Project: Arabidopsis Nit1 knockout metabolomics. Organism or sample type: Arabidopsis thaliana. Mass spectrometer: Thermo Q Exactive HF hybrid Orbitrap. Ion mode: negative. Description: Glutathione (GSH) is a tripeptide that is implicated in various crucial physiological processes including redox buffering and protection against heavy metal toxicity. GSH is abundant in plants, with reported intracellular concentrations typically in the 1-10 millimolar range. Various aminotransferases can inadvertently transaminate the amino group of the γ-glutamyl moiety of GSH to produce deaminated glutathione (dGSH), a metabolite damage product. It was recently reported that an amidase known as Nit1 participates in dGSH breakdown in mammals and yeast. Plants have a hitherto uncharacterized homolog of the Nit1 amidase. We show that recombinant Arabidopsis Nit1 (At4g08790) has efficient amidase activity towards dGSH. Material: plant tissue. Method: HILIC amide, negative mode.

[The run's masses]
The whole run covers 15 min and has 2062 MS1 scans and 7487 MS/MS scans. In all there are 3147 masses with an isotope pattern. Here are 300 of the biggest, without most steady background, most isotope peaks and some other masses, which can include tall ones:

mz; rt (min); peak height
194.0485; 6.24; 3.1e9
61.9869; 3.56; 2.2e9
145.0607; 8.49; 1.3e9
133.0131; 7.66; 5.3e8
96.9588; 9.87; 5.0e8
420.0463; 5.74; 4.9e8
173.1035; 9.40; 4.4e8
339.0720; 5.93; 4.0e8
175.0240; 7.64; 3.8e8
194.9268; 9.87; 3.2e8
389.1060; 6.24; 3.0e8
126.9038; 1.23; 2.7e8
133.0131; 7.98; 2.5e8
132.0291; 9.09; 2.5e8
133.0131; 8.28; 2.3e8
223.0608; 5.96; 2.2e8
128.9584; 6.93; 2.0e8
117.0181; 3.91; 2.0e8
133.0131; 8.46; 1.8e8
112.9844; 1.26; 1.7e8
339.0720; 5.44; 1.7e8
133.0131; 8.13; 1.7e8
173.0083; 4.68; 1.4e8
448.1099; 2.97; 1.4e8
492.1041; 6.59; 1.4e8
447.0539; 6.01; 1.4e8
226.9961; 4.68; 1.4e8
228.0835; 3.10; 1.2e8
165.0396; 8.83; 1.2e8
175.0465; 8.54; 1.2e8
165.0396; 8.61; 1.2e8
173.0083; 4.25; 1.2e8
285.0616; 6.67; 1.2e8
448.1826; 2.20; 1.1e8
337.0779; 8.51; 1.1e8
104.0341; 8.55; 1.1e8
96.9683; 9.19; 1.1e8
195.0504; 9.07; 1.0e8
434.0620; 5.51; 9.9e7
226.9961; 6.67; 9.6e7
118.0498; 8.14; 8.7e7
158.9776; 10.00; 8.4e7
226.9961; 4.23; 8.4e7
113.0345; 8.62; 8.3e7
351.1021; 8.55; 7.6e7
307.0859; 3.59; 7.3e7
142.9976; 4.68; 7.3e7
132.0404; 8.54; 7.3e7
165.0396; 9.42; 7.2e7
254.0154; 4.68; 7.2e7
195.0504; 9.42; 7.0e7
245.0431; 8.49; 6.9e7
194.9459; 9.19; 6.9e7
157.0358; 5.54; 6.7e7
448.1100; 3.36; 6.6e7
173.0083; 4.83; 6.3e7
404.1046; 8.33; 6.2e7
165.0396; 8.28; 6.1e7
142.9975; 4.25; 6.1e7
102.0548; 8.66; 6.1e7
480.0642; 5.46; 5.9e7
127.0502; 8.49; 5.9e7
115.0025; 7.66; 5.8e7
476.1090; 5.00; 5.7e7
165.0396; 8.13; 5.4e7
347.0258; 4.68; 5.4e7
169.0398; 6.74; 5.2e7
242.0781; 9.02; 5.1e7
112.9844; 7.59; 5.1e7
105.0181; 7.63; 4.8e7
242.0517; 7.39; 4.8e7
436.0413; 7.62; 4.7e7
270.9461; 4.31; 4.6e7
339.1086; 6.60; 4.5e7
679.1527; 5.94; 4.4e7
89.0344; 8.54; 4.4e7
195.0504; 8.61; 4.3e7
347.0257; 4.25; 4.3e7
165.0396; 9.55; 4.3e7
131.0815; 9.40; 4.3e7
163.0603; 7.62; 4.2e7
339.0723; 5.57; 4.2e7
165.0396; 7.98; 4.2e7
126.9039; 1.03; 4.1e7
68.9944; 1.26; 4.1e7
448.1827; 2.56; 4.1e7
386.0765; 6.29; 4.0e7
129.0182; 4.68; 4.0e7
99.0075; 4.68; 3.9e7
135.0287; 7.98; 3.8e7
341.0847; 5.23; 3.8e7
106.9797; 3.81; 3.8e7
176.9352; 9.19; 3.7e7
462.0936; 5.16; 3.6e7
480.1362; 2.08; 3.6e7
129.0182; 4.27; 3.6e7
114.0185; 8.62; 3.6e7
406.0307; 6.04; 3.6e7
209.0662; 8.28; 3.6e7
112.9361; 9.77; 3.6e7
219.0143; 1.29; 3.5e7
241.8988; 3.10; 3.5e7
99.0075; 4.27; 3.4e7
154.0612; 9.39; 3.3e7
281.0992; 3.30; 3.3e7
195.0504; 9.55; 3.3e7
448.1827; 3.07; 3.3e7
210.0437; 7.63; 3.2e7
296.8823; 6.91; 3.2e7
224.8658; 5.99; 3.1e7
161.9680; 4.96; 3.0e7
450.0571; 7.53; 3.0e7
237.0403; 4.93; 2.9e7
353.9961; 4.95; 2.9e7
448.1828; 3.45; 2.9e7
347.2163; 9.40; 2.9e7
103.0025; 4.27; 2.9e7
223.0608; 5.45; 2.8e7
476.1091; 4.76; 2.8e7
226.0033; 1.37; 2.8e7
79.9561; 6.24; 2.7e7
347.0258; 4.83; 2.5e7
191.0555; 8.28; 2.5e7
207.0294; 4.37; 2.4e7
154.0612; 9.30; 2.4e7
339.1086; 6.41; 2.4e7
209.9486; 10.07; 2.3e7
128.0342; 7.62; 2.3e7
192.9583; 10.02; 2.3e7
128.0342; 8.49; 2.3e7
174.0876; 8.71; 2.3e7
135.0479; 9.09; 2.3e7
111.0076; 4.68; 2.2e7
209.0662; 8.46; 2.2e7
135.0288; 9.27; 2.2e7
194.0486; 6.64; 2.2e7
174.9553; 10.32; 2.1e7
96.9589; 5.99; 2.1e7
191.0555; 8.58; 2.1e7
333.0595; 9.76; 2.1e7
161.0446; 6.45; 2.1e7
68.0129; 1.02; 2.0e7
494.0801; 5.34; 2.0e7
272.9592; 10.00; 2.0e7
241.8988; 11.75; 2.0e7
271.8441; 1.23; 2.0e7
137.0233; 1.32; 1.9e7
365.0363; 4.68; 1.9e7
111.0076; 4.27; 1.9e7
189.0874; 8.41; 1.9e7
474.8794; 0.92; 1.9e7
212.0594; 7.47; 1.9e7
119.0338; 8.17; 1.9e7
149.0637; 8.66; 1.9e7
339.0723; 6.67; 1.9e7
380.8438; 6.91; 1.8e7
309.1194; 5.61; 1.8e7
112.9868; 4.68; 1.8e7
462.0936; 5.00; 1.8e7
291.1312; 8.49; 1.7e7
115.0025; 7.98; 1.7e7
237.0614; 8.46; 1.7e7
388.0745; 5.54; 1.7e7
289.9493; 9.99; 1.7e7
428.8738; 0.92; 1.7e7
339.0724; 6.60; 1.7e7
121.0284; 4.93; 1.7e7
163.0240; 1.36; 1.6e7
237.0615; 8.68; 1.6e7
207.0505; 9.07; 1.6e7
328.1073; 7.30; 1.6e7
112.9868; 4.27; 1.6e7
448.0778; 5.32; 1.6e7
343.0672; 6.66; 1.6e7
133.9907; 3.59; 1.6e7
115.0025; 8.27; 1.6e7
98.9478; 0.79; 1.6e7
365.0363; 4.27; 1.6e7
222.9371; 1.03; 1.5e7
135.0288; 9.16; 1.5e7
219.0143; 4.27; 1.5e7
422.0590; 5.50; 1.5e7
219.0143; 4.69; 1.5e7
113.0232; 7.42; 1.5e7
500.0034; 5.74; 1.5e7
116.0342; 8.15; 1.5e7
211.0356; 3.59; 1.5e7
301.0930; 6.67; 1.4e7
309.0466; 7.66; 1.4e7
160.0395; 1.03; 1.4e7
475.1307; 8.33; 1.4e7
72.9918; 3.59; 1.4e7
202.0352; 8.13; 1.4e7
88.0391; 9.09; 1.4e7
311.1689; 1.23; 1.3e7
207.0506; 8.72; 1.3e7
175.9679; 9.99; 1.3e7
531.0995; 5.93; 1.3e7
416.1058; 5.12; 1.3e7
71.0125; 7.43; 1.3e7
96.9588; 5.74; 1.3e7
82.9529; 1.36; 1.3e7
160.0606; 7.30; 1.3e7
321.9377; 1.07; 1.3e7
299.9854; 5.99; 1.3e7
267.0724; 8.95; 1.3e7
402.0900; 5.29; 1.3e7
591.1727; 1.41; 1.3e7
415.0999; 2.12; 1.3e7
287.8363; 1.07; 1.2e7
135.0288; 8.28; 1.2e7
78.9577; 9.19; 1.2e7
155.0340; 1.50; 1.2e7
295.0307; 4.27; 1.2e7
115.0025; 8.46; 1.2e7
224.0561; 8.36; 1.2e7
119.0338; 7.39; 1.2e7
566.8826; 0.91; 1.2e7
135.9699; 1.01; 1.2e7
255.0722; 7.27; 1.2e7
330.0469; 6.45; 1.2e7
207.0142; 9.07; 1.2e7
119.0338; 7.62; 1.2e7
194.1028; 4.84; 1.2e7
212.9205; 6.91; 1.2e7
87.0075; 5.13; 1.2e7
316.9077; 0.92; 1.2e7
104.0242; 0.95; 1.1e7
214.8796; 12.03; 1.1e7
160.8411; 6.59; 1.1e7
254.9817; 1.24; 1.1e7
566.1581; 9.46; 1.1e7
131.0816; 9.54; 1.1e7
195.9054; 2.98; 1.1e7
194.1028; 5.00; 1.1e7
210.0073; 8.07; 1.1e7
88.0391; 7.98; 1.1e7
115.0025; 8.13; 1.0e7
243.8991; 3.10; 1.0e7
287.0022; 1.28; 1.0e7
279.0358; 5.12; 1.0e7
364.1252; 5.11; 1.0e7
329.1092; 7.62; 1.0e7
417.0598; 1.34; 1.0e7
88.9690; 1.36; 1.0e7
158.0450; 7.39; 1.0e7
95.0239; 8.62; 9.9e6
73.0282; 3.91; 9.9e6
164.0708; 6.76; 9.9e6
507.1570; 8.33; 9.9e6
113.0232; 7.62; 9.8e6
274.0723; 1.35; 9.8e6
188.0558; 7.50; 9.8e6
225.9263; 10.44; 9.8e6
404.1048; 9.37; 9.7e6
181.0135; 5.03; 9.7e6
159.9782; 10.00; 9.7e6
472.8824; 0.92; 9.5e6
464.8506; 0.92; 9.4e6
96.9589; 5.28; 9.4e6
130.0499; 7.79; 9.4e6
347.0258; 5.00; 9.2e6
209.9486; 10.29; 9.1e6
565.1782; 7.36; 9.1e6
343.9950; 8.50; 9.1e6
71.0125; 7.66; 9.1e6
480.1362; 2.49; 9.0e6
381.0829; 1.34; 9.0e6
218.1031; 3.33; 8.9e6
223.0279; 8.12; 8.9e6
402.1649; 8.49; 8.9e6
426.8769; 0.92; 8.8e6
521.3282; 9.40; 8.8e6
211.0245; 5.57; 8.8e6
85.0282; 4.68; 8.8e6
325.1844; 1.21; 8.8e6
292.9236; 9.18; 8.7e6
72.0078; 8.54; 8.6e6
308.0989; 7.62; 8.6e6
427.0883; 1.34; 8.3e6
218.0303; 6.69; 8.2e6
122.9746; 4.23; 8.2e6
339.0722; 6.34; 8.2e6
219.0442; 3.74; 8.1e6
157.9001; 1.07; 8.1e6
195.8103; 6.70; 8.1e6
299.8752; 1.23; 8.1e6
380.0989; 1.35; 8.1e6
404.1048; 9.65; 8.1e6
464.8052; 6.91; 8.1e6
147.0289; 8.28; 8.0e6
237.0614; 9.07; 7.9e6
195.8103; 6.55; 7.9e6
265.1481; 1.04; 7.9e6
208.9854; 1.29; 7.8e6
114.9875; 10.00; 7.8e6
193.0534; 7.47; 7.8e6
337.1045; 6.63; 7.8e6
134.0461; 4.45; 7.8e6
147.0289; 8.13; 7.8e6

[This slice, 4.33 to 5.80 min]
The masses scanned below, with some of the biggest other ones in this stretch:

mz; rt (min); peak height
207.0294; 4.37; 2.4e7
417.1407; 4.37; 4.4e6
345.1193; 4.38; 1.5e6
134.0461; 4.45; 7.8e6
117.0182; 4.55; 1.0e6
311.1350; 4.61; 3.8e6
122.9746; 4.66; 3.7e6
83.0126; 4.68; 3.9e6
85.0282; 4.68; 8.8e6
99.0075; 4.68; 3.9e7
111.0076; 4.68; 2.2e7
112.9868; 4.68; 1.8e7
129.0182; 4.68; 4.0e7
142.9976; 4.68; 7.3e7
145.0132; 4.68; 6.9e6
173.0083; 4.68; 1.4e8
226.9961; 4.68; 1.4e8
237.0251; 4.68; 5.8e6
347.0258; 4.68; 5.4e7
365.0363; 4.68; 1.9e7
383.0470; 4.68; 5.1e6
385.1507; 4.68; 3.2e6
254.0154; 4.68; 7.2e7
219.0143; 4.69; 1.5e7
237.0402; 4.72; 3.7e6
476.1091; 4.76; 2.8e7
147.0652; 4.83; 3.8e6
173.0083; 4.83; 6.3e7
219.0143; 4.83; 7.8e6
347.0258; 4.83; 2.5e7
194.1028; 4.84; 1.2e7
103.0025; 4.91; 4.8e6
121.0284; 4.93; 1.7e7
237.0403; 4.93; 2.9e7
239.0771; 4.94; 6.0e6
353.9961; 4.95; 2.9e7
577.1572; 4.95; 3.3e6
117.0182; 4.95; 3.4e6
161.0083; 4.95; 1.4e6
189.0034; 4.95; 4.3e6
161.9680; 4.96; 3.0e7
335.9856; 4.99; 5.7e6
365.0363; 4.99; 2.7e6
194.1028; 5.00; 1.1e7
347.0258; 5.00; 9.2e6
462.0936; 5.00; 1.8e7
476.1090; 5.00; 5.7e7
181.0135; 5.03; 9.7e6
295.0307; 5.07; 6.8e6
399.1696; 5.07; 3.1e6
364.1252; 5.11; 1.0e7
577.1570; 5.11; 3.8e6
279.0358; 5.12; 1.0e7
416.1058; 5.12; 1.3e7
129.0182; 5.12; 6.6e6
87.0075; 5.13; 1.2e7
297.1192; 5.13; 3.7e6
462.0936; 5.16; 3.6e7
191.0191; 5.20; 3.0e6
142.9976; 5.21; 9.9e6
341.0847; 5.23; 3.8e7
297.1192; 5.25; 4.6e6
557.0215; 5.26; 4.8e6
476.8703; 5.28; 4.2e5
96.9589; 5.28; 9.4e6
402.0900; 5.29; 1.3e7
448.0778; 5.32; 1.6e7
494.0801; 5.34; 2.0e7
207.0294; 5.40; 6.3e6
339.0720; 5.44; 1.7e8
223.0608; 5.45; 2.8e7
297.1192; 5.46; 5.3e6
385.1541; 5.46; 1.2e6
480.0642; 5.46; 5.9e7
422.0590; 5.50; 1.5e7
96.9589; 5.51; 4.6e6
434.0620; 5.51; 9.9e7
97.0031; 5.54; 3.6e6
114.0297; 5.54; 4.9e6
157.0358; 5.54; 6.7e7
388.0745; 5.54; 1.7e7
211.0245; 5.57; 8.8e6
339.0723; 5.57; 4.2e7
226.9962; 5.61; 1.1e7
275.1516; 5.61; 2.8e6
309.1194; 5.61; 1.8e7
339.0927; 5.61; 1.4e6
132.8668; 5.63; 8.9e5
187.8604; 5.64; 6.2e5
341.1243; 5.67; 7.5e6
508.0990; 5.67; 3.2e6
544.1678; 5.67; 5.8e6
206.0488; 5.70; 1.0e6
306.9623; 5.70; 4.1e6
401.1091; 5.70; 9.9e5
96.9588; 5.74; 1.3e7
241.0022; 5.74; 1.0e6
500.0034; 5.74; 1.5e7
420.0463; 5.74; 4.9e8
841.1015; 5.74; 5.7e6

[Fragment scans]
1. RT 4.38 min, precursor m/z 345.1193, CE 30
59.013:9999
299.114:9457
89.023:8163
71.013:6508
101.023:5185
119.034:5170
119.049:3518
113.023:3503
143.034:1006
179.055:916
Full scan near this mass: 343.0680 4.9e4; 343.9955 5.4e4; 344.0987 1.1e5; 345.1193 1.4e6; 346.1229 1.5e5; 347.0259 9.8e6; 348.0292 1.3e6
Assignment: Composition C15H21O9-; not identified further.
Peak formulas, by exact mass: m/z 59.013 C2H3O2-; m/z 71.013 C3H3O2-; m/z 89.023 C3H5O3-; m/z 101.023 C4H5O3-; m/z 113.023 C5H5O3-; m/z 119.034 C4H7O4-; m/z 119.049 C8H7O-; m/z 143.034 C6H7O4-; m/z 179.055 C6H11O6-

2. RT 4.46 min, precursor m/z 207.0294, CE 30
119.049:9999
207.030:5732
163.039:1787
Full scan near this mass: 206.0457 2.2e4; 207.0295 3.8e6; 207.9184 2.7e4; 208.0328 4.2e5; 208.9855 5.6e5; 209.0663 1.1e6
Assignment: Ion C10H7O5-, likely [M-H]- of C10H8O5; structure open.
Chance of each structure for C10H8O5 [M-H]-: 4-(2-carboxyethenyl)-2-hydroxybenzoic acid, O=C(O)C=Cc1ccc(C(=O)O)c(O)c1: 6%; 5-[(E)-2-carboxyethenyl]-2-hydroxybenzoic acid, O=C(O)C=Cc1ccc(O)c(C(=O)O)c1: 3%; 2-(4-hydroxy-3-oxo-1H-2-benzofuran-1-yl)acetic acid, O=C(O)CC1OC(=O)c2c(O)cccc21: 3%; none of these: 88%
Peak formulas, by exact mass: m/z 119.049 C8H7O-; m/z 163.039 C9H7O3-; m/z 207.030 C10H7O5- (precursor)

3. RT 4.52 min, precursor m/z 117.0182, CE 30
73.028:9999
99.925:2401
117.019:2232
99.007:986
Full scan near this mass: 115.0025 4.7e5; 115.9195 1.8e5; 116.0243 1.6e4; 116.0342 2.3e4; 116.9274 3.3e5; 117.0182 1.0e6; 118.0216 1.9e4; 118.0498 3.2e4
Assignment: Composition C4H5O4-; not identified further.
Peak formulas, by exact mass: m/z 73.028 C3H5O2-; m/z 99.007 C4H3O3-; m/z 117.019 C4H5O4- (precursor)

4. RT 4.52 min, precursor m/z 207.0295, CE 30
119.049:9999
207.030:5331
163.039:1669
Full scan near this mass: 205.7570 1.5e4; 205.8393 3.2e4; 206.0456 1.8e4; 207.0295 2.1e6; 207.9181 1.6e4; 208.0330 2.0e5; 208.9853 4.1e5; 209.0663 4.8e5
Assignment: Ion C10H7O5-, likely [M-H]- of C10H8O5; structure open.
Chance of each structure for C10H8O5 [M-H]-: 4-(2-carboxyethenyl)-2-hydroxybenzoic acid, O=C(O)C=Cc1ccc(C(=O)O)c(O)c1: 8%; 5-[(E)-2-carboxyethenyl]-2-hydroxybenzoic acid, O=C(O)C=Cc1ccc(O)c(C(=O)O)c1: 5%; 2-(4-hydroxy-3-oxo-1H-2-benzofuran-1-yl)acetic acid, O=C(O)CC1OC(=O)c2c(O)cccc21: 4%; none of these: 83%
Peak formulas, by exact mass: m/z 119.049 C8H7O-; m/z 163.039 C9H7O3-; m/z 207.030 C10H7O5- (precursor)

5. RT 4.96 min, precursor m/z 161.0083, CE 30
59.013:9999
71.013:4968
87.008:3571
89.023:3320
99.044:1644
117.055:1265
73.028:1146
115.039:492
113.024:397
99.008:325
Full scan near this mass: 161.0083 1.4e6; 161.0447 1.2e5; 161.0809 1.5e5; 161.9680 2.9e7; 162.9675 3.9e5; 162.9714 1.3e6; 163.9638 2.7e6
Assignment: Ion formula probably C5H5O6-.
Peak formulas, by exact mass: m/z 59.013 C2H3O2-; m/z 71.013 C3H3O2-; m/z 73.028 C3H5O2-; m/z 87.008 C3H3O3-; m/z 89.023 C3H5O3-

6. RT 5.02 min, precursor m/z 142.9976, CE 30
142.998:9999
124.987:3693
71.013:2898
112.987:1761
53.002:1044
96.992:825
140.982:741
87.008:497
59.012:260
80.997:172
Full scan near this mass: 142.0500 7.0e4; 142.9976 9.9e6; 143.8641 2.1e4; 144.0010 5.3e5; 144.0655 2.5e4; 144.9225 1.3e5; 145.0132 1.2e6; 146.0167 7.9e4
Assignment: Composition C5H3O5-; not identified further.
Peak formulas, by exact mass: m/z 53.002 C3HO-; m/z 59.012 C2H3O2-; m/z 71.013 C3H3O2-; m/z 80.997 C4HO2-; m/z 87.008 C3H3O3-; m/z 96.992 C4HO3-; m/z 112.987 C4HO4-; m/z 142.998 C5H3O5- (precursor)

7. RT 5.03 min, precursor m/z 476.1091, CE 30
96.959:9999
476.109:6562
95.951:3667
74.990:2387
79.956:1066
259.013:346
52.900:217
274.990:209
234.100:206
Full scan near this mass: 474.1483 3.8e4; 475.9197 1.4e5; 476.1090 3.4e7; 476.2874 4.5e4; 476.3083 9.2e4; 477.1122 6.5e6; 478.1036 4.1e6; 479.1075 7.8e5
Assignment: Neutral formula C16H31NO9S3 ([M-H]-); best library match (Methylsulfanyl)octyl glucosinolate, SMILES CSCCCCCCCCC(=NOS(=O)(=O)O)SC1OC(CO)C(O)C(O)C1O. Isomers are not excluded. Belongs to Organic oxygen compounds > Organooxygen compounds.
Peak formulas, by exact mass: m/z 74.990 C2H3OS-; m/z 96.959 HO4S- hydrogen sulfate; m/z 476.109 C16H30NO9S3- (precursor)

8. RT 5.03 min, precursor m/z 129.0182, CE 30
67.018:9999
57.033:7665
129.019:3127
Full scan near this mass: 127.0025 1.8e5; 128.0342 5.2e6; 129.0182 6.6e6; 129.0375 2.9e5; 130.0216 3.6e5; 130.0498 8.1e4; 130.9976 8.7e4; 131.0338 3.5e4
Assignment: Composition C5H5O4-; not identified further.
Peak formulas, by exact mass: m/z 57.033 C3H5O-; m/z 67.018 C4H3O-; m/z 129.019 C5H5O4- (precursor)

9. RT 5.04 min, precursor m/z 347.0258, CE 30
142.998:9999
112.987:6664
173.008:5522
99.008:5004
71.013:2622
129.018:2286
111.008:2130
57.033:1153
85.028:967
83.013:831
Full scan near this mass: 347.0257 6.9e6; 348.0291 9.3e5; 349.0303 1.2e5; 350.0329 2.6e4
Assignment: Composition C12H11O12-; not identified further.
Peak formulas, by exact mass: m/z 57.033 C3H5O-; m/z 71.013 C3H3O2-; m/z 83.013 C4H3O2-; m/z 85.028 C4H5O2-; m/z 99.008 C4H3O3-; m/z 111.008 C5H3O3-; m/z 112.987 C4HO4-; m/z 129.018 C5H5O4-; m/z 142.998 C5H3O5-; m/z 173.008 C6H5O6-

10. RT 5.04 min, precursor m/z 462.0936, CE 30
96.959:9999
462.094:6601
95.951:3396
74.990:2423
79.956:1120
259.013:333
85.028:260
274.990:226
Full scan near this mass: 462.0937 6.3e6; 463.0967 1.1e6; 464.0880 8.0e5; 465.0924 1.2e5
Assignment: [M-H]- of 7-methylthioheptyl glucosinolate (C15H29NO9S3); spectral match. CSCCCCCCCC(=NOS(=O)(=O)O)SC1OC(CO)C(O)C(O)C1O.
Peak formulas, by exact mass: m/z 74.990 C2H3OS-; m/z 85.028 C4H5O2-; m/z 96.959 HO4S- hydrogen sulfate; m/z 259.013 C7H15O4S3-; m/z 462.094 C15H28NO9S3- (precursor)

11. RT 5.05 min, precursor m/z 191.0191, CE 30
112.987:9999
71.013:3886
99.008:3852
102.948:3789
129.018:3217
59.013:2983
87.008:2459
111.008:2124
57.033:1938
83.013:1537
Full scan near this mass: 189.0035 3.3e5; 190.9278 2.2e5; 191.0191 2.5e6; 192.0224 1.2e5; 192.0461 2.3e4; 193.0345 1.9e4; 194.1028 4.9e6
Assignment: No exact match. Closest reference: Glucono-1,5-lactone, O=C1OC(CO)C(O)C(O)C1O ([M-H]- 177.0405), shifted by +13.9793 (+O -H2). Formula C6H8O7, [M-H]-. The formula is firmer than the structure.
Peak formulas, by exact mass: m/z 57.033 C3H5O-; m/z 59.013 C2H3O2-; m/z 71.013 C3H3O2-; m/z 83.013 C4H3O2-; m/z 87.008 C3H3O3-; m/z 99.008 C4H3O3-; m/z 111.008 C5H3O3-; m/z 112.987 C4HO4-; m/z 129.018 C5H5O4-

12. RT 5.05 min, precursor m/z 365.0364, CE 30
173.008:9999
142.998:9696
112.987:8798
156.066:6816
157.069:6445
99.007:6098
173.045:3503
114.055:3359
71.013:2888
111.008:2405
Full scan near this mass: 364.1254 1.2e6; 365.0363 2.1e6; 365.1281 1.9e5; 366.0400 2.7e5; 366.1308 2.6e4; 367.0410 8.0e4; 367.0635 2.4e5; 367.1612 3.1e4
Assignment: Composition C12H13O13-; not identified further. This ion alone may not settle the call.
Peak formulas, by exact mass: m/z 71.013 C3H3O2-; m/z 99.007 C4H3O3-; m/z 111.008 C5H3O3-; m/z 112.987 C4HO4-; m/z 142.998 C5H3O5-; m/z 173.008 C6H5O6-; m/z 173.045 C7H9O5-

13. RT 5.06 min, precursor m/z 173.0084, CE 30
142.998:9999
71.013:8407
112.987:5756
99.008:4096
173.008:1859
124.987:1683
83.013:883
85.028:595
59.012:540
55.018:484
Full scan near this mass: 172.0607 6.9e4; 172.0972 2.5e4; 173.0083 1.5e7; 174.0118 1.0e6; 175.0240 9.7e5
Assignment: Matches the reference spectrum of Dehydroascorbic acid. Formula C6H6O6, ion [M-H]-, structure O=C1OC(C(O)CO)C(=O)C1=O.
Peak formulas, by exact mass: m/z 55.018 C3H3O-; m/z 59.012 C2H3O2- acetate or sugar cross-ring ion; m/z 71.013 C3H3O2-; m/z 83.013 C4H3O2-; m/z 85.028 C4H5O2-; m/z 99.008 C4H3O3-; m/z 112.987 C4HO4- from *C1OC(=O)C(=O)C1=O; m/z 142.998 C5H3O5-; m/z 173.008 C6H5O6- (precursor)

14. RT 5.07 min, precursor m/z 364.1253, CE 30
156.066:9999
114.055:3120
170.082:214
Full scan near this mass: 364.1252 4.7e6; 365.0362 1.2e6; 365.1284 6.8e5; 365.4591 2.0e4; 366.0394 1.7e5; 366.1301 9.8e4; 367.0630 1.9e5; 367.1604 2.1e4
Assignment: Composition C14H22NO10-; not identified further.
Peak formulas, by exact mass: m/z 114.055 C5H8NO2-; m/z 156.066 C7H10NO3-

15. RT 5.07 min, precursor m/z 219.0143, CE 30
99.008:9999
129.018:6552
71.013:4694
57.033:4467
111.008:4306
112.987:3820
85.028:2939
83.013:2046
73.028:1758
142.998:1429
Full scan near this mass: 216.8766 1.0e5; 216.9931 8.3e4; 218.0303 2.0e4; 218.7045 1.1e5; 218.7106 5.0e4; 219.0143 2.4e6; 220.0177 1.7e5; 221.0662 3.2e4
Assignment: Comes out with scan 13, and the two masses fit one molecule, C6H6O6, as [M-H]- there and [M+HCOO]- here. The ion is then C7H7O8-.
Peak formulas, by exact mass: m/z 57.033 C3H5O-; m/z 71.013 C3H3O2-; m/z 73.028 C3H5O2-; m/z 83.013 C4H3O2-; m/z 85.028 C4H5O2-; m/z 99.008 C4H3O3-; m/z 111.008 C5H3O3-; m/z 112.987 C4HO4-; m/z 129.018 C5H5O4-; m/z 142.998 C5H3O5-

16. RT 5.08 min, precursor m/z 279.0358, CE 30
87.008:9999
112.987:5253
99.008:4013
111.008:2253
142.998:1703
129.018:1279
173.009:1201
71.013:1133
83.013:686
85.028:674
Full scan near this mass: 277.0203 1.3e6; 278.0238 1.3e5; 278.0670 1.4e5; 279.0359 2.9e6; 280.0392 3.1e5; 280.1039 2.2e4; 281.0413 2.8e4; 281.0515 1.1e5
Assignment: Composition C9H11O10-; not identified further. This ion alone may not settle the call.
Peak formulas, by exact mass: m/z 71.013 C3H3O2-; m/z 83.013 C4H3O2-; m/z 85.028 C4H5O2-; m/z 87.008 C3H3O3-; m/z 99.008 C4H3O3-; m/z 111.008 C5H3O3-; m/z 112.987 C4HO4-; m/z 129.018 C5H5O4-; m/z 142.998 C5H3O5-; m/z 173.009 C6H5O6-

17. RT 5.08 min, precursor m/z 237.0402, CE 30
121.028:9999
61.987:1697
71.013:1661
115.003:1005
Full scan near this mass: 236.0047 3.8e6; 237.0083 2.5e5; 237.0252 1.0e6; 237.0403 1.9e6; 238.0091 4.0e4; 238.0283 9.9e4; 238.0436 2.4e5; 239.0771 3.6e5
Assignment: Composition C11H9O6-; not identified further. Class: Benzene and substituted derivatives.
Peak formulas, by exact mass: m/z 71.013 C3H3O2-; m/z 115.003 C4H3O4-; m/z 121.028 C7H5O2-

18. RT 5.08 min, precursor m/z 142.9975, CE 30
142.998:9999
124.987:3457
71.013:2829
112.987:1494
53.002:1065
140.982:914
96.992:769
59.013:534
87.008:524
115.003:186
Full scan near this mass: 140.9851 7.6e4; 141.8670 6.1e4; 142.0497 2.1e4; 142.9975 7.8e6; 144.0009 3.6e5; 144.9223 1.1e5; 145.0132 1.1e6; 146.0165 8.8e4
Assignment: Composition C5H3O5-; not identified further.
Peak formulas, by exact mass: m/z 53.002 C3HO-; m/z 59.013 C2H3O2-; m/z 71.013 C3H3O2-; m/z 87.008 C3H3O3-; m/z 96.992 C4HO3-; m/z 112.987 C4HO4-; m/z 115.003 C4H3O4-

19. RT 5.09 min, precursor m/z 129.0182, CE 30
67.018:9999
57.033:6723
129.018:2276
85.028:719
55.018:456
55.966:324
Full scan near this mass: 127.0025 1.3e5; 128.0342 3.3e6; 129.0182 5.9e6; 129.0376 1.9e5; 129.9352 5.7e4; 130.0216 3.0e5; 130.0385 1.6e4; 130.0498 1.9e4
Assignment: Composition C5H5O4-; not identified further.
Peak formulas, by exact mass: m/z 55.018 C3H3O-; m/z 57.033 C3H5O-; m/z 67.018 C4H3O-; m/z 85.028 C4H5O2-; m/z 129.018 C5H5O4- (precursor)

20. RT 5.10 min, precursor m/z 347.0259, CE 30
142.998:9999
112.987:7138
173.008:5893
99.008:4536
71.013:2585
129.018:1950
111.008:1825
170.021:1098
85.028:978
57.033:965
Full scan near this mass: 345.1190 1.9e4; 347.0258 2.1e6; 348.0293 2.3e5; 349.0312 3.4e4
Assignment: Composition C12H11O12-; not identified further.
Peak formulas, by exact mass: m/z 57.033 C3H5O-; m/z 71.013 C3H3O2-; m/z 85.028 C4H5O2-; m/z 99.008 C4H3O3-; m/z 111.008 C5H3O3-; m/z 112.987 C4HO4-; m/z 129.018 C5H5O4-; m/z 142.998 C5H3O5-; m/z 173.008 C6H5O6-

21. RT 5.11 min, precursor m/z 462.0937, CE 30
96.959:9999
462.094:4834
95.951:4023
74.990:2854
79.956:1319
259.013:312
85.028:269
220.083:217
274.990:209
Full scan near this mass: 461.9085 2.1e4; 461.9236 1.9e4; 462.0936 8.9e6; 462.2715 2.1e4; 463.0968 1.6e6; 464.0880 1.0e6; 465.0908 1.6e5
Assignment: Neutral formula C15H29NO9S3 ([M-H]-); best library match 7-methylthioheptyl glucosinolate, SMILES CSCCCCCCCC(=NOS(=O)(=O)O)SC1OC(CO)C(O)C(O)C1O. No standard was run, so an isomer is possible. Class: Organic oxygen compounds / Organooxygen compounds.
Peak formulas, by exact mass: m/z 74.990 C2H3OS-; m/z 85.028 C4H5O2-; m/z 96.959 HO4S- hydrogen sulfate; m/z 259.013 C7H15O4S3-; m/z 462.094 C15H28NO9S3- (precursor)

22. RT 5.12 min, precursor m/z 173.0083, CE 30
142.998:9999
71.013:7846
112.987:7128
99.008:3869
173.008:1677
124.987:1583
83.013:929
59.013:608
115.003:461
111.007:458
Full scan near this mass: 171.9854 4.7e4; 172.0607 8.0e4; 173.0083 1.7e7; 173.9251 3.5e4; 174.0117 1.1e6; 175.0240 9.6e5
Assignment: Dehydroascorbic acid, C6H6O6, [M-H]-, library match (level 2). SMILES C(O)C(O)C1OC(=O)C(=O)C1=O No standard was run, so an isomer is possible.
Peak formulas, by exact mass: m/z 59.013 C2H3O2- acetate or sugar cross-ring ion; m/z 71.013 C3H3O2-; m/z 83.013 C4H3O2-; m/z 99.008 C4H3O3-; m/z 111.007 C5H3O3-; m/z 112.987 C4HO4- from *C1OC(=O)C(=O)C1=O; m/z 115.003 C4H3O4-; m/z 142.998 C5H3O5-; m/z 173.008 C6H5O6- (precursor)

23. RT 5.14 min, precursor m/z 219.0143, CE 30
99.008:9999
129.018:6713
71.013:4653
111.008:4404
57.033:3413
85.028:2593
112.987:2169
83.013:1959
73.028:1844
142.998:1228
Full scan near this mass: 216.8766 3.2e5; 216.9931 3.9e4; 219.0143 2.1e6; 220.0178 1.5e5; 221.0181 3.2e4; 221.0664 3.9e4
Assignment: Elutes with scan 13, and together they fit one molecule, C6H6O6, as [M-H]- there and [M+HCOO]- here. The ion is then C7H7O8-.
Peak formulas, by exact mass: m/z 57.033 C3H5O-; m/z 71.013 C3H3O2-; m/z 73.028 C3H5O2-; m/z 83.013 C4H3O2-; m/z 85.028 C4H5O2-; m/z 99.008 C4H3O3-; m/z 111.008 C5H3O3-; m/z 112.987 C4HO4-; m/z 129.018 C5H5O4-; m/z 142.998 C5H3O5-

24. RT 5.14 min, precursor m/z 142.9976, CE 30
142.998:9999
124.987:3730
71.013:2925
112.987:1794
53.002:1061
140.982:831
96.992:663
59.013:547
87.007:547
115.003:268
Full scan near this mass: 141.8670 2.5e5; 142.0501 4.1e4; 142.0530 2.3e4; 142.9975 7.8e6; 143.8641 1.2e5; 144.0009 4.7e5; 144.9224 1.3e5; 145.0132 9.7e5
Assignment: Composition C5H3O5-; not identified further.
Peak formulas, by exact mass: m/z 53.002 C3HO-; m/z 59.013 C2H3O2-; m/z 71.013 C3H3O2-; m/z 87.007 C3H3O3-; m/z 96.992 C4HO3-; m/z 112.987 C4HO4-; m/z 115.003 C4H3O4-; m/z 142.998 C5H3O5- (precursor)

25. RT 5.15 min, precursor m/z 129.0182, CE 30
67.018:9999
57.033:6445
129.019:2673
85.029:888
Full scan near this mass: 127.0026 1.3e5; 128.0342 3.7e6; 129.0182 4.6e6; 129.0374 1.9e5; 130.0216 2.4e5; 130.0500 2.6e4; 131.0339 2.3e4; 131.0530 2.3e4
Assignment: Composition C5H5O4-; not identified further.
Peak formulas, by exact mass: m/z 57.033 C3H5O-; m/z 67.018 C4H3O-; m/z 85.029 C4H5O2-; m/z 129.019 C5H5O4- (precursor)

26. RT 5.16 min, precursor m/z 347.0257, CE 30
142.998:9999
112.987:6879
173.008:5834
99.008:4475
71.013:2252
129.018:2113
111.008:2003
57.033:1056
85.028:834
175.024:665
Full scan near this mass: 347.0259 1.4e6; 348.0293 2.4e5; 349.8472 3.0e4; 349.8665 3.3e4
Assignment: Composition C12H11O12-; not identified further.
Peak formulas, by exact mass: m/z 57.033 C3H5O-; m/z 71.013 C3H3O2-; m/z 85.028 C4H5O2-; m/z 99.008 C4H3O3-; m/z 111.008 C5H3O3-; m/z 112.987 C4HO4-; m/z 129.018 C5H5O4-; m/z 142.998 C5H3O5-; m/z 173.008 C6H5O6-; m/z 175.024 C6H7O6-

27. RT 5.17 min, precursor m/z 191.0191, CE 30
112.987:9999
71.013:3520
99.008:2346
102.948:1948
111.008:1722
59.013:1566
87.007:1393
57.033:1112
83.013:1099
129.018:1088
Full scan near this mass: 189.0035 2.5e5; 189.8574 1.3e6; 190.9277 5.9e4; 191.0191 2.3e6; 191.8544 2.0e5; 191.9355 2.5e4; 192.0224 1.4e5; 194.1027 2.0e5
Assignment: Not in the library, but it fragments like Dehydroascorbic acid (O=C1OC(C(O)CO)C(=O)C1=O) offset by +18.0106 = +H2O. Ion formula C6H7O7-. The formula is firmer than the structure.
Peak formulas, by exact mass: m/z 57.033 C3H5O-; m/z 59.013 C2H3O2-; m/z 71.013 C3H3O2-; m/z 83.013 C4H3O2-; m/z 87.007 C3H3O3-; m/z 99.008 C4H3O3-; m/z 111.008 C5H3O3-; m/z 112.987 C4HO4-; m/z 129.018 C5H5O4-

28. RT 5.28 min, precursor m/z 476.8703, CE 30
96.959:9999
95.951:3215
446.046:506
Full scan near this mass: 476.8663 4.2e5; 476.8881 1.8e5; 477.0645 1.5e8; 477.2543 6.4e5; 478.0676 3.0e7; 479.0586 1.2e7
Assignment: Reads as inorganic or metal-containing ion. The spectrum may be mixed.

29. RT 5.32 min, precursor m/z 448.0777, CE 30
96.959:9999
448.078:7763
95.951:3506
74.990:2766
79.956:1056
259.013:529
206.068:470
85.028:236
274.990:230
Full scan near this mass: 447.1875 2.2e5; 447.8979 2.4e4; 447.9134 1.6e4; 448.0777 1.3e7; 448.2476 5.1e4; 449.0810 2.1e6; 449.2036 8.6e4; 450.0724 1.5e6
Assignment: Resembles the [M-H]- spectrum of 3-Methylthio-n-propyl glucosinolate (CSCCCC(=NOS(=O)(=O)O)SC1OC(CO)C(O)C(O)C1O, m/z 406.0306); the precursor differs by +C3H6. Ion C14H26NO9S3-, neutral C14H27NO9S3.
Peak formulas, by exact mass: m/z 74.990 C2H3OS-; m/z 85.028 C4H5O2-; m/z 96.959 HO4S-; m/z 206.068 C8H16NOS2-; m/z 259.013 C7H15O4S3-; m/z 448.078 C14H26NO9S3- (precursor)

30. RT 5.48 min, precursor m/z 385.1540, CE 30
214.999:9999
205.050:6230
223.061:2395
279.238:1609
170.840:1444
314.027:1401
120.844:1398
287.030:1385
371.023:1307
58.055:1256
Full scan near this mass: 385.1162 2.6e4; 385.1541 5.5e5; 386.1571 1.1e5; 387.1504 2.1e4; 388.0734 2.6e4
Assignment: Formula candidates: C16H25N4O5S- 0.11.

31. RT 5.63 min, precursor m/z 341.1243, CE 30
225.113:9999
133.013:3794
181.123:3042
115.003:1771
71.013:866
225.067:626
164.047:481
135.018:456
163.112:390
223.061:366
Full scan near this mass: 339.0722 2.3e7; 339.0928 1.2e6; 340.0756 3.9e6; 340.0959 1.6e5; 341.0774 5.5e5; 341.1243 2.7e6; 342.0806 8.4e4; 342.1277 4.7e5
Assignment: Ion C16H21O8-, likely [M-H]- of C16H22O8; structure open.
Peak formulas, by exact mass: m/z 71.013 C3H3O2-; m/z 115.003 C4H3O4-; m/z 133.013 C4H5O5-; m/z 181.123 C11H17O2-; m/z 225.113 C12H17O4-

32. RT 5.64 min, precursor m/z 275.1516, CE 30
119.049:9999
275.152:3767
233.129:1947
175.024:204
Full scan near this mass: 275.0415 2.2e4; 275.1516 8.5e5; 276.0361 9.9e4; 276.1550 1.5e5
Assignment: [M-H]- of C14H20N4O2, probably Coumaroyl agmatine, NC(N)=NCCCCNC(=O)C=Cc1ccc(O)cc1. Class: Cinnamic acids and derivatives.
Chance of each structure for C14H20N4O2 [M-H]-: Coumaroyl agmatine, NC(N)=NCCCCNC(=O)C=Cc1ccc(O)cc1: 76%; none of these: 24%
Peak formulas, by exact mass: m/z 119.049 C8H7O- from *C=Cc1ccc(O)cc1; m/z 275.152 C14H19N4O2- (precursor)

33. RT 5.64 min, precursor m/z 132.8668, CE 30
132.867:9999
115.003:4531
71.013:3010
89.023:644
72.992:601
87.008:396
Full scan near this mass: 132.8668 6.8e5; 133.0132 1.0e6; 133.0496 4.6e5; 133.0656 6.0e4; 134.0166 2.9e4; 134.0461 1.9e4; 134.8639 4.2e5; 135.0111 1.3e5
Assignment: No annotation. The spectrum may be mixed.

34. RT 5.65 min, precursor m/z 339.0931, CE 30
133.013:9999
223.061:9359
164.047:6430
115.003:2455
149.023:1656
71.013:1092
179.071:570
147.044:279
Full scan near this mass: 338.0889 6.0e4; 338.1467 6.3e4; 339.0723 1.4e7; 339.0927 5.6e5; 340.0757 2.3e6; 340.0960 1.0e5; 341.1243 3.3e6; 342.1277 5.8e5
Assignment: Ion formula probably C12H19O11-. This ion alone may not settle the call. The spectrum may be mixed.
Peak formulas, by exact mass: m/z 71.013 C3H3O2-; m/z 115.003 C4H3O4-; m/z 133.013 C4H5O5-; m/z 149.023 C8H5O3-; m/z 179.071 C10H11O3-; m/z 223.061 C11H11O5-

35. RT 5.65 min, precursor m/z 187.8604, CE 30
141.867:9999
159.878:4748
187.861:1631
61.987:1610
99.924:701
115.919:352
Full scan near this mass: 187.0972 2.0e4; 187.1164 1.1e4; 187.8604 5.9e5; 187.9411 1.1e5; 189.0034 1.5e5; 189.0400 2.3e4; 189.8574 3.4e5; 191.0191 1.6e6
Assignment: Reads as inorganic or metal-containing ion.

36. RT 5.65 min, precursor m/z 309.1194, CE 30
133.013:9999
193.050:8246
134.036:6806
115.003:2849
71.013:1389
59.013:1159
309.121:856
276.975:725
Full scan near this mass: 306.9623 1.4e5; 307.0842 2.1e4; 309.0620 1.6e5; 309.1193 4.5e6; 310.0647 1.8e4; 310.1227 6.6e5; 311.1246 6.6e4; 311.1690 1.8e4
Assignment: Ion formula probably C12H21O9-. A better scan would help confirm this.
Peak formulas, by exact mass: m/z 59.013 C2H3O2-; m/z 71.013 C3H3O2-; m/z 115.003 C4H3O4-; m/z 133.013 C4H5O5-; m/z 193.050 C10H9O4-

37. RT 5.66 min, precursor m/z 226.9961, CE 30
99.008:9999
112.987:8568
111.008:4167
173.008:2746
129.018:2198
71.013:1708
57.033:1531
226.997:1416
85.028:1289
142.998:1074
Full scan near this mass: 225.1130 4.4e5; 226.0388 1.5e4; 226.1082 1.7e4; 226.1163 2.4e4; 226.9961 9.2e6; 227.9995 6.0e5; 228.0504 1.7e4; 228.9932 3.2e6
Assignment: Ion C6H8ClO7-, likely [M-H]- of C6H9ClO7; structure open.
Chance of each structure: O=C1OC(C(O)CO)C2(O)OC12O as [M+Cl]-: 8%; 5-[(1S)-1,2-dihydroxyethyl]-4-hydroperoxyoxolane-2,3-dione, O=C1OC(C(O)CO)C(OO)C1=O as [M+Cl]-: 7%; 5-[(1S)-1,2-dihydroxyethyl]-3,3-dihydroxyoxolane-2,4-dione, O=C1OC(C(O)CO)C(=O)C1(O)O as [M+Cl]-: 6%; O=C(O)C(O)C(O)C(Cl)C(O)C(=O)O as [M-H]- (in silico): 4%; none of these: 75%
Peak formulas, by exact mass: m/z 57.033 C3H5O-; m/z 71.013 C3H3O2-; m/z 85.028 C4H5O2-; m/z 99.008 C4H3O3-; m/z 111.008 C5H3O3-; m/z 112.987 C4HO4-; m/z 129.018 C5H5O4-; m/z 142.998 C5H3O5-; m/z 173.008 C6H5O6-; m/z 226.997 C6H8ClO7- (precursor)

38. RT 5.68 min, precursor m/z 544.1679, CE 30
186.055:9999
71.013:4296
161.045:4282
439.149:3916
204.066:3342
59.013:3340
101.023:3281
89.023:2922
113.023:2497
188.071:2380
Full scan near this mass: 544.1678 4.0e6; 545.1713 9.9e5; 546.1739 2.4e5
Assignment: Ion formula probably C23H30NO14-.
Peak formulas, by exact mass: m/z 59.013 C2H3O2-; m/z 71.013 C3H3O2-; m/z 89.023 C3H5O3-; m/z 101.023 C4H5O3-; m/z 113.023 C5H5O3-; m/z 161.045 C6H9O5-; m/z 186.055 C11H8NO2-; m/z 188.071 C11H10NO2-; m/z 204.066 C11H10NO3-

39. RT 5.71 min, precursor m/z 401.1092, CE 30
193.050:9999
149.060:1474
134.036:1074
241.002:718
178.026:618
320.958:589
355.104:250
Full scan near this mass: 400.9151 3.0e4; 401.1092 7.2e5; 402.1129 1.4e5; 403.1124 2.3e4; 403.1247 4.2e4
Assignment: Composition C17H21O11-; not identified further.
Peak formulas, by exact mass: m/z 149.060 C9H9O2-; m/z 193.050 C10H9O4-

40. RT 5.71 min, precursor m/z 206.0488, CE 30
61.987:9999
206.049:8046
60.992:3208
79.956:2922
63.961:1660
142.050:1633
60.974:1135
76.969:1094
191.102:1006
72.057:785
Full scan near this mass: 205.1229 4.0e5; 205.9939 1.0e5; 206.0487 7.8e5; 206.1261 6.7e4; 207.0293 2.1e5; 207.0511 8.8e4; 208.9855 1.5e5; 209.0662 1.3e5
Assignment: Ion formula probably C7H12NO4S-.
Peak formulas, by exact mass: m/z 60.974 CHOS-; m/z 60.992 CHO3-; m/z 76.969 CHO2S-; m/z 142.050 C6H8NO3-; m/z 206.049 C7H12NO4S- (precursor)

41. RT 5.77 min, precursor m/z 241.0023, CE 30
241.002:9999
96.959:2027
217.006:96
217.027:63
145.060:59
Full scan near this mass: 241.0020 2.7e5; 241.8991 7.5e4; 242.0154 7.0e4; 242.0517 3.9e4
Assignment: Ion C6H9O8S-, likely [M-H]- of C6H10O8S; structure open. A better scan would help confirm this.
Chance of each structure for C6H10O8S [M-H]-: O=C1COC(COS(=O)(=O)O)C(O)C1O (in silico): 8%; UNII-1EE1TT025N, O=S(=O)(O)OC1C(O)OC2COC1C2O: 4%; O=CC1OC(COS(=O)(=O)O)C(O)C1O (in silico): 3%; none of these: 85%
Peak formulas, by exact mass: m/z 96.959 HO4S-; m/z 241.002 C6H9O8S- (precursor)

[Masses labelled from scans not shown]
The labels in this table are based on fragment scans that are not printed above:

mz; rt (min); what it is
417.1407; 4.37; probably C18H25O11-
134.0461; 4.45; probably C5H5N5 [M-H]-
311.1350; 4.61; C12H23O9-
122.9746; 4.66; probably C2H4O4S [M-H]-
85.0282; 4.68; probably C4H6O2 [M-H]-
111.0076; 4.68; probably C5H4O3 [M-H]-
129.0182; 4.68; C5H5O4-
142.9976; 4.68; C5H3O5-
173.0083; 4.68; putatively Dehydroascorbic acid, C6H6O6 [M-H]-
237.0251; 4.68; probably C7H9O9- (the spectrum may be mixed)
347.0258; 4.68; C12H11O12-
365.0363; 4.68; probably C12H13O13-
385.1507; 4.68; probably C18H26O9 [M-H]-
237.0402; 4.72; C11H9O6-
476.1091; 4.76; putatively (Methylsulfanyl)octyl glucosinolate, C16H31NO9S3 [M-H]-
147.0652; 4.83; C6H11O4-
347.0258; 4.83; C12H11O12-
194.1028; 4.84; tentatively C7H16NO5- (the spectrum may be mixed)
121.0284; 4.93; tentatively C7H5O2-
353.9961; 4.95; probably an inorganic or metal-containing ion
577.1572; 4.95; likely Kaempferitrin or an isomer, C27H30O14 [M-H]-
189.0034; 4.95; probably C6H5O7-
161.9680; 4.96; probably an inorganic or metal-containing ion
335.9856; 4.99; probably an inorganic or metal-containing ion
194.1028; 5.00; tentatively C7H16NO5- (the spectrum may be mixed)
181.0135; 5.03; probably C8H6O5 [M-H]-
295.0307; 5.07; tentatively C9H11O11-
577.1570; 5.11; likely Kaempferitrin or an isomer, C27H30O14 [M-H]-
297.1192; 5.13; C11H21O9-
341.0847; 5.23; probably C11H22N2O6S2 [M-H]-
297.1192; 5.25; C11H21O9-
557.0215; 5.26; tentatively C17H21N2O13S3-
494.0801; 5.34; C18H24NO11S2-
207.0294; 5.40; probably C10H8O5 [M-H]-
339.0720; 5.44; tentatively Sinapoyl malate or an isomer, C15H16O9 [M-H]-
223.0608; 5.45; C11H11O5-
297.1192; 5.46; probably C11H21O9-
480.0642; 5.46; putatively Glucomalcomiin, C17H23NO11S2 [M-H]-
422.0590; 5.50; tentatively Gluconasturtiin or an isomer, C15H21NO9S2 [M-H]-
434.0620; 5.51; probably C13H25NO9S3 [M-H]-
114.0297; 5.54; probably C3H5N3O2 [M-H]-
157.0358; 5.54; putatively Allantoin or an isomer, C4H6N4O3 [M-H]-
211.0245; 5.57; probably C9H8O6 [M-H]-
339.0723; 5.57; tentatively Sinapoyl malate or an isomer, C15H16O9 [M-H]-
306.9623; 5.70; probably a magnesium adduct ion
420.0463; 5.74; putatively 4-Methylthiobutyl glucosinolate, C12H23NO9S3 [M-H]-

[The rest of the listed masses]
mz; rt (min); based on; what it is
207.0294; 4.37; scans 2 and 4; probably C10H8O5 [M-H]-
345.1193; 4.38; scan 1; C15H21O9-
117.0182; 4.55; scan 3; C4H5O4-
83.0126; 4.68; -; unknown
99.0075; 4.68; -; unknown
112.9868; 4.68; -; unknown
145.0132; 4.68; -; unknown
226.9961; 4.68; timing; probably [M+Cl]- of the molecule that gives 237.0251 (C6H8O7)
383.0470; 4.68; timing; probably [2M-H]- of the molecule that gives 237.0251 (C6H8O7)
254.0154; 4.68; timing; probably [M+NO3]- of the molecule that gives 237.0251 (C6H8O7)
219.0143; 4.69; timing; probably [M+HCOO]- of the molecule that gives 173.0083 (putatively Dehydroascorbic acid)
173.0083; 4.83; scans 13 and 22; putatively Dehydroascorbic acid, C6H6O6 [M-H]-
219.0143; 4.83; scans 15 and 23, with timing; probably [M+HCOO]- of the molecule that gives 173.0083 (putatively Dehydroascorbic acid)
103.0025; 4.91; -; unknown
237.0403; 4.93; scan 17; C11H9O6-
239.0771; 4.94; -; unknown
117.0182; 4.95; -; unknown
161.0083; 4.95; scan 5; tentatively C5H5O6-
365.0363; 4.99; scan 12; probably C12H13O13-
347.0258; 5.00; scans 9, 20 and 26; C12H11O12-
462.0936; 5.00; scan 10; putatively 7-methylthioheptyl glucosinolate, C15H29NO9S3 [M-H]-
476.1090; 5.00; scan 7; putatively (Methylsulfanyl)octyl glucosinolate, C16H31NO9S3 [M-H]-
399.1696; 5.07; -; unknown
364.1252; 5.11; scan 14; C14H22NO10-
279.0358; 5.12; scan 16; probably C9H11O10-
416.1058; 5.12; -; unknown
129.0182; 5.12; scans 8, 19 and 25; C5H5O4-
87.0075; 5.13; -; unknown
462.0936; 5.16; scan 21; putatively 7-methylthioheptyl glucosinolate, C15H29NO9S3 [M-H]-
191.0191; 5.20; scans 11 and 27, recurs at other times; probably C6H8O7 [M-H]- (perhaps background, or a peak's tail)
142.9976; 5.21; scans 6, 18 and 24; C5H3O5-
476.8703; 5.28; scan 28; probably an inorganic or metal-containing ion
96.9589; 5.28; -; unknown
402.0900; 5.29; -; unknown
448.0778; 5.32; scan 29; probably C14H27NO9S3 [M-H]-
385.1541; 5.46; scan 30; unknown
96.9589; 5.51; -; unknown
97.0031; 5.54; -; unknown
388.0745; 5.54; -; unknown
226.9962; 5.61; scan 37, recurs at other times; probably C6H9ClO7 [M-H]- (perhaps background, or a peak's tail)
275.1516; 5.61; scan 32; likely Coumaroyl agmatine, C14H20N4O2 [M-H]-
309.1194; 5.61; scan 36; tentatively C12H21O9-
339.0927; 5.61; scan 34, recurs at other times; tentatively C12H19O11- (the spectrum may be mixed) (perhaps background, or a peak's tail)
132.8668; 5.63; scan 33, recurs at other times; unknown (perhaps background, or a peak's tail)
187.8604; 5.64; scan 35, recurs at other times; probably an inorganic or metal-containing ion (perhaps background, or a peak's tail)
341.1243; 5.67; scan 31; probably C16H22O8 [M-H]-
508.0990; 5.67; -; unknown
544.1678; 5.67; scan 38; tentatively C23H30NO14-
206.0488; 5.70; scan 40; tentatively C7H12NO4S-
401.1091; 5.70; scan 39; C17H21O11-
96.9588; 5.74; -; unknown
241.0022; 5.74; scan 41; probably C6H10O8S [M-H]-
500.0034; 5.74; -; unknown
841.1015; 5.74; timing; probably [2M-H]- of the molecule that gives 420.0463 (putatively 4-Methylthiobutyl glucosinolate)

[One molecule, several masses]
- At 4.68 min, 2 masses probably come from one molecule, putatively Dehydroascorbic acid (C6H6O6): 173.0083 [M-H]- and 219.0143 [M+HCOO]-.
- At 4.68 min, 4 masses probably come from one molecule, C6H8O7: 237.0251 [M+HCOO]-, 226.9961 [M+Cl]-, 254.0154 [M+NO3]- and 383.0470 [2M-H]-.
- At 4.83 min, 2 masses probably come from one molecule, putatively Dehydroascorbic acid (C6H6O6): 173.0083 [M-H]- and 219.0143 [M+HCOO]-.
- At 5.74 min, 2 masses probably come from one molecule, putatively 4-Methylthiobutyl glucosinolate (C12H23NO9S3): 420.0463 [M-H]- and 841.1015 [2M-H]-.